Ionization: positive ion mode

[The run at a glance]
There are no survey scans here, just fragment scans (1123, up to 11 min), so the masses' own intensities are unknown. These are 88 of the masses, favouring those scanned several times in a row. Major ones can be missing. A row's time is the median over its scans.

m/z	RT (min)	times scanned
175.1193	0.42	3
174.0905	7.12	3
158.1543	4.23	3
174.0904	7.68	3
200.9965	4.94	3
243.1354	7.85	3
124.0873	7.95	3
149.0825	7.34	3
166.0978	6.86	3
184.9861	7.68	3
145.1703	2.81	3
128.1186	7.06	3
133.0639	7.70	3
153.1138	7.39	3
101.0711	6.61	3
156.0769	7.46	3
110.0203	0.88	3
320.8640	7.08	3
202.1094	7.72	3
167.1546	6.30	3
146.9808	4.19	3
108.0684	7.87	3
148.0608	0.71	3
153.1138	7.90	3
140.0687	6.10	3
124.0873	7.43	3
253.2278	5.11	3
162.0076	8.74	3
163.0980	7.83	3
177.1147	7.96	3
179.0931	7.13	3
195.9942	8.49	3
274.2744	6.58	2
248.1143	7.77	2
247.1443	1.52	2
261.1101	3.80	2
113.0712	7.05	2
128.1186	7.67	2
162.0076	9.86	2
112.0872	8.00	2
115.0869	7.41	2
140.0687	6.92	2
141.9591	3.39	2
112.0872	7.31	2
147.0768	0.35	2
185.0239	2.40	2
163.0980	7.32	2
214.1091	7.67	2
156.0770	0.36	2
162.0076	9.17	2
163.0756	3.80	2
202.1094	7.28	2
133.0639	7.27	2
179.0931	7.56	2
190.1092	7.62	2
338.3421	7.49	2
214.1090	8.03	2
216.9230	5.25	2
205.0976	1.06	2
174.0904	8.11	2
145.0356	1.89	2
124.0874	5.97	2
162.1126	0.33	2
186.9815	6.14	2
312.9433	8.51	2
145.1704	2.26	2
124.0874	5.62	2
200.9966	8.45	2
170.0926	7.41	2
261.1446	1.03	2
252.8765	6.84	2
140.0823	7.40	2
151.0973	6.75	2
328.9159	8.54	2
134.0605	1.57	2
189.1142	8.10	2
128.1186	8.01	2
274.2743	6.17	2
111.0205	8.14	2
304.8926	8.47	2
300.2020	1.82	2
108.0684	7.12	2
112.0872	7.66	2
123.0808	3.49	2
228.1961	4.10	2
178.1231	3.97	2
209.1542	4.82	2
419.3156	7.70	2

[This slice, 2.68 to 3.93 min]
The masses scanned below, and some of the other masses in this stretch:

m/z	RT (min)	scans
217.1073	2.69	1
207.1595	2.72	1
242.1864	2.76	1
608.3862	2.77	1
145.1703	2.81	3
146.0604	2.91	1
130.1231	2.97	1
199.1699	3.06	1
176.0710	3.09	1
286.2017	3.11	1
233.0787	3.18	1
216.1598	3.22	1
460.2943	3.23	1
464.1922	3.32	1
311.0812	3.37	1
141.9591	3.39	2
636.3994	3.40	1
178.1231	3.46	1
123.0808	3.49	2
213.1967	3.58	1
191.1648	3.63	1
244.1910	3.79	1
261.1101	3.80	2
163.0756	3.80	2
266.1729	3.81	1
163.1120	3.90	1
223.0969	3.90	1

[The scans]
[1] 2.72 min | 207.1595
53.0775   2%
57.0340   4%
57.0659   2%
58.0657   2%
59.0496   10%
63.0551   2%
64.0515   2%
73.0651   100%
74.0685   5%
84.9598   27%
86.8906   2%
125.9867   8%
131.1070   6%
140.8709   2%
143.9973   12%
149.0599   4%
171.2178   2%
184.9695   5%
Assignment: C10H23O4+; most likely C10H22O4 as [M+H]+. No structure assigned.
Assigned peaks: 131.1070 = C7H15O2+ loss of C3H8O2; 73.0651 = C4H9O+; 59.0496 = C3H7O+
Ranked candidates for C10H22O4 [M+H]+: COCC(C)OCC(C)OCC(C)O: 0.48; 2-[2-(2-methoxypropoxy)propoxy]propan-1-ol, COC(C)COC(C)COC(C)CO: 0.11; 2-[1-(1-methoxypropan-2-yloxy)propan-2-yloxy]propan-1-ol, COCC(C)OCC(C)OC(C)CO: 0.04; 1-[1-(2-methoxypropoxy)propan-2-yloxy]propan-2-ol, COC(C)COCC(C)OCC(C)O: 0.04; something else: 0.33

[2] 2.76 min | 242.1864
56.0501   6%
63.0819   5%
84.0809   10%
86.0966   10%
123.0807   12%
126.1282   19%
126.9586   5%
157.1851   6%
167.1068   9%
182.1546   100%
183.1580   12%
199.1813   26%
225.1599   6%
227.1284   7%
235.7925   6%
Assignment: Ion C12H24N3O2+; neutral C12H23N3O2, RDBE 3; structure open.
Assigned peaks: 225.1599 = C12H21N2O2+ loss of NH3; 199.1813 = C11H23N2O+ loss of HNCO; 182.1546 = C11H20NO+ loss of CH4N2O; 167.1068 = C10H15O2+ loss of C2H9N3; 126.1282 = C8H16N+; 123.0807 = C8H11O+; 86.0966 = C5H12N+; 84.0809 = C5H10N+; 56.0501 = C3H6N+

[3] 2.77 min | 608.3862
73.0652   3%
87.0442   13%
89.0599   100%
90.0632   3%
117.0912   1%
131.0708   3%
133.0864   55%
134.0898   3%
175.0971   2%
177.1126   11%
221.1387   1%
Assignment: Formula C26H54O14, ion [M+NH4]+. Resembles HO-PEG13-OH (OCCOCCOCCOCCOCCOCCOCCOCCOCCOCCOCCOCCOCCO) but not peak for peak; possibly an isomer.
Assigned peaks: 221.1387 = C10H21O5+; 177.1126 = C8H17O4+; 133.0864 = C6H13O3+; 117.0912 = C6H13O2+; 89.0599 = C4H9O2+; 87.0442 = C4H7O2+; 73.0652 = C4H9O+

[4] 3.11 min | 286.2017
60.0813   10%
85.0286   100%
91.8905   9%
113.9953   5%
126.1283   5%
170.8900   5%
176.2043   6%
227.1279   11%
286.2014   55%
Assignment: [M+H]+ of CAR 8:1, C15H27NO4 (rule-based lipid annotation).
Assigned peaks: 286.2014 = C15H28NO4+ precursor; 227.1279 = C12H19O4+ loss of C3H9N; 126.1283 = C8H16N+; 85.0286 = C4H5O2+; 60.0813 = C3H10N+

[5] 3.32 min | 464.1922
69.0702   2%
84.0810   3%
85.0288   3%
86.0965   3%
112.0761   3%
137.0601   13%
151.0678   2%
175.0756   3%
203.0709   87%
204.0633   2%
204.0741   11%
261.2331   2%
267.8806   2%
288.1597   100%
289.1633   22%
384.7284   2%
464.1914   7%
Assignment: C23H30NO9+; most likely C23H29NO9 as [M+H]+. No structure assigned.
Assigned peaks: 464.1914 = C23H30NO9+ precursor; 288.1597 = C17H22NO3+; 203.0709 = C12H11O3+; 137.0601 = C8H9O2+
Ranked candidates for C23H29NO9 [M+H]+: COc1cc(C=CC=CC(=O)N2CCCCC2)ccc1OC1OC(C(=O)O)C(O)C(O)C1O (in silico): 0.21; COc1ccc(C=CC=CC(=O)N2CCCCC2)cc1OC1OC(C(=O)O)C(O)C(O)C1O (in silico): 0.03; something else: 0.76

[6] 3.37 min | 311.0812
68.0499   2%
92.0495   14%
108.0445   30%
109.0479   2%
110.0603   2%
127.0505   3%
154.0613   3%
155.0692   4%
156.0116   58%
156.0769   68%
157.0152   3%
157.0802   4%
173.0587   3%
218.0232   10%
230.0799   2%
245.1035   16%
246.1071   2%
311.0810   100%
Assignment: C12H14N4O4S, seen as [M+H]+. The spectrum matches Sulfadimethoxine, COc1cc(NS(=O)(=O)c2ccc(N)cc2)nc(OC)n1 (MSI level 2). The spectrum does not separate it from Sulfadoxine (COc1ncnc(NS(=O)(=O)c2ccc(N)cc2)c1OC). (Benzene and substituted derivatives).
Assigned peaks: 311.0810 = C12H15N4O4S+ precursor; 245.1035 = C12H13N4O2+ loss of H2O2S; 218.0232 = C6H8N3O4S+ loss of C6H7N; 156.0769 = C6H10N3O2+; 156.0116 = C6H6NO2S+; 154.0613 = C6H8N3O2+; 127.0505 = C5H7N2O2+; 110.0603 = C6H8NO+; 108.0445 = C6H6NO+; 92.0495 = C6H6N+

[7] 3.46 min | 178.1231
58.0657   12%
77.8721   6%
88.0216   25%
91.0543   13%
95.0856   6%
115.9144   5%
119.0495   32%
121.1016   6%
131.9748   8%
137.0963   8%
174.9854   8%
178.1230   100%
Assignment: Composition C11H16NO+; not identified further.
Assigned peaks: 178.1230 = C11H16NO+ precursor; 137.0963 = C9H13O+ loss of C2H3N; 121.1016 = C9H13+ loss of C2H3NO; 119.0495 = C8H7O+ loss of C3H9N; 95.0856 = C7H11+ loss of C4H5NO; 91.0543 = C7H7+ loss of C4H9NO; 58.0657 = C3H8N+
Ranked candidates for C11H16NO [M]+: trimethyl(phenacyl)azanium, C[N+](C)(C)CC(=O)c1ccccc1: 0.38; (2-formylphenyl)methyl-trimethylazanium, C[N+](C)(C)Cc1ccccc1C=O: 0.24; (3-formylphenyl)methyl-trimethylazanium, C[N+](C)(C)Cc1cccc(C=O)c1: 0.07; [(E)-2-(4-hydroxyphenyl)ethenyl]-trimethylazanium, C[N+](C)(C)C=Cc1ccc(O)cc1: 0.05; (4-formylphenyl)methyl-trimethylazanium, C[N+](C)(C)Cc1ccc(C=O)cc1: 0.03; something else: 0.23

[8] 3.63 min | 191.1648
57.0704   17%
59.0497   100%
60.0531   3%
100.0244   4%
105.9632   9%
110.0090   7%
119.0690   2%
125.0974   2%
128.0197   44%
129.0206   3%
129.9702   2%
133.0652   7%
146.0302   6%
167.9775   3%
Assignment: C10H23O3+; most likely C10H22O3 as [M+H]+. No structure assigned.
Assigned peaks: 59.0497 = C3H7O+; 57.0704 = C4H9+
Ranked candidates for C10H22O3 [M+H]+: 1-(1-butoxypropan-2-yloxy)propan-2-ol, CCCCOCC(C)OCC(C)O: 0.27; 2-(2-butoxypropoxy)propan-1-ol, CCCCOC(C)COC(C)CO: 0.05; 3-(3-butoxypropoxy)propan-1-ol, CCCCOCCCOCCCO (in silico): 0.03; 1-(2-butoxypropoxy)propan-2-ol, CCCCOC(C)COCC(C)O: 0.03; something else: 0.62

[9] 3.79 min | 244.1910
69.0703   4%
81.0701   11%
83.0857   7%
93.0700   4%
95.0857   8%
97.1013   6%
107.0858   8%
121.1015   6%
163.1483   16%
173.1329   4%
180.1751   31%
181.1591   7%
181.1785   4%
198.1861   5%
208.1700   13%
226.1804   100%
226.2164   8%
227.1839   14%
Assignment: C13H26NO3+; most likely C13H25NO3 as [M+H]+. No structure assigned. Class: Fatty Acyls.
Assigned peaks: 226.1804 = C13H24NO2+ loss of H2O; 208.1700 = C13H22NO+ loss of 2 H2O; 198.1861 = C12H24NO+ loss of CH2O2; 181.1591 = C12H21O+ loss of CH5NO2; 180.1751 = C12H22N+ loss of CH2O2 + H2O; 173.1329 = C13H17+; 163.1483 = C12H19+; 121.1015 = C9H13+; 107.0858 = C8H11+; 97.1013 = C7H13+; 95.0857 = C7H11+; 83.0857 = C6H11+; 81.0701 = C6H9+
Ranked candidates for C13H25NO3 [M+H]+: 13-amino-13-oxotridecanoic acid, NC(=O)CCCCCCCCCCCC(=O)O (in silico): 0.21; something else: 0.79

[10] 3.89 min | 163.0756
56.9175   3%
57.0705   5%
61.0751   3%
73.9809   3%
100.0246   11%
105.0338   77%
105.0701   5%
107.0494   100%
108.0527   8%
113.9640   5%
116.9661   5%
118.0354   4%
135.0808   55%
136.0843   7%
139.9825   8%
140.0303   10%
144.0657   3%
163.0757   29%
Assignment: Composition C10H11O2+; not identified further.
Assigned peaks: 163.0757 = C10H11O2+ precursor; 135.0808 = C9H11O+ loss of CO; 107.0494 = C7H7O+ loss of C3H4O; 105.0701 = C8H9+ loss of C2H2O2; 105.0338 = C7H5O+ loss of C3H6O
Ranked candidates for C10H10O2 [M+H]+: Allyl benzoate, C=CCOC(=O)c1ccccc1: 0.40; 1-phenylbutane-1,2-dione, CCC(=O)C(=O)c1ccccc1: 0.11; something else: 0.49

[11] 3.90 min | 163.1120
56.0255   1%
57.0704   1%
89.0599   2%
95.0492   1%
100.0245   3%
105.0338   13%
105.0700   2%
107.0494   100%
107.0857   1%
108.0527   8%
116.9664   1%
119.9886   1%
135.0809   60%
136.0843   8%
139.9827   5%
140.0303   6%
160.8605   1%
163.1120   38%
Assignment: Composition C11H15O+; not identified further.
Assigned peaks: 163.1120 = C11H15O+ precursor; 135.0809 = C9H11O+ loss of C2H4; 107.0494 = C7H7O+ loss of C4H8; 105.0338 = C7H5O+ loss of C4H10
Ranked candidates for C11H16O2 [M+H-H2O]+: 1-(4-ethoxyphenyl)propan-1-ol, CCOc1ccc(C(O)CC)cc1: 0.18; something else: 0.82

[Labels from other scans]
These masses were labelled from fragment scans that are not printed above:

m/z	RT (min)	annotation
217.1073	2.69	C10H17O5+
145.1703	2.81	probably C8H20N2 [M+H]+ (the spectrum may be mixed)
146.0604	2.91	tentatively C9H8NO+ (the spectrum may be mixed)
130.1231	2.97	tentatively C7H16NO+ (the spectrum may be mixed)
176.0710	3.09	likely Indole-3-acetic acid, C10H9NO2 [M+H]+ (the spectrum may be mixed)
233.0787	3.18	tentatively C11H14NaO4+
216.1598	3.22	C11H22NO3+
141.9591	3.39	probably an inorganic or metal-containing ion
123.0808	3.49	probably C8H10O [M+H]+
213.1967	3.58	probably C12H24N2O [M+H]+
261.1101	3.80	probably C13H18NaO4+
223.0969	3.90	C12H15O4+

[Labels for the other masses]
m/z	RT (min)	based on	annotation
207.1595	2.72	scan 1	probably C10H22O4 [M+H]+
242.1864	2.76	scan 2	C12H24N3O2+
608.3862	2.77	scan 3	tentatively HO-PEG13-OH or an isomer, C26H54O14 [M+NH4]+, usually a lab contaminant
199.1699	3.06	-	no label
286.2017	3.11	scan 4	CAR 8:1, C15H27NO4 [M+H]+
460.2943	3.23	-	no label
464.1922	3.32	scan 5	probably C23H29NO9 [M+H]+
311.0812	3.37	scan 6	putatively Sulfadimethoxine or an isomer, C12H14N4O4S [M+H]+, often an added standard
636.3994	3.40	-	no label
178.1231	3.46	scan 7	C11H16NO+
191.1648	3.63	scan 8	probably C10H22O3 [M+H]+
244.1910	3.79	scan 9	probably C13H25NO3 [M+H]+
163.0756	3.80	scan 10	C10H11O2+
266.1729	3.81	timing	probably [M+Na]+ of the molecule that gives 244.1910 (C13H25NO3)
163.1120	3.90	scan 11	C11H15O+

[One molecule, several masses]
- At 3.79 min, 2 masses probably come from one molecule, C13H25NO3: 244.1910 [M+H]+ and 266.1729 [M+Na]+.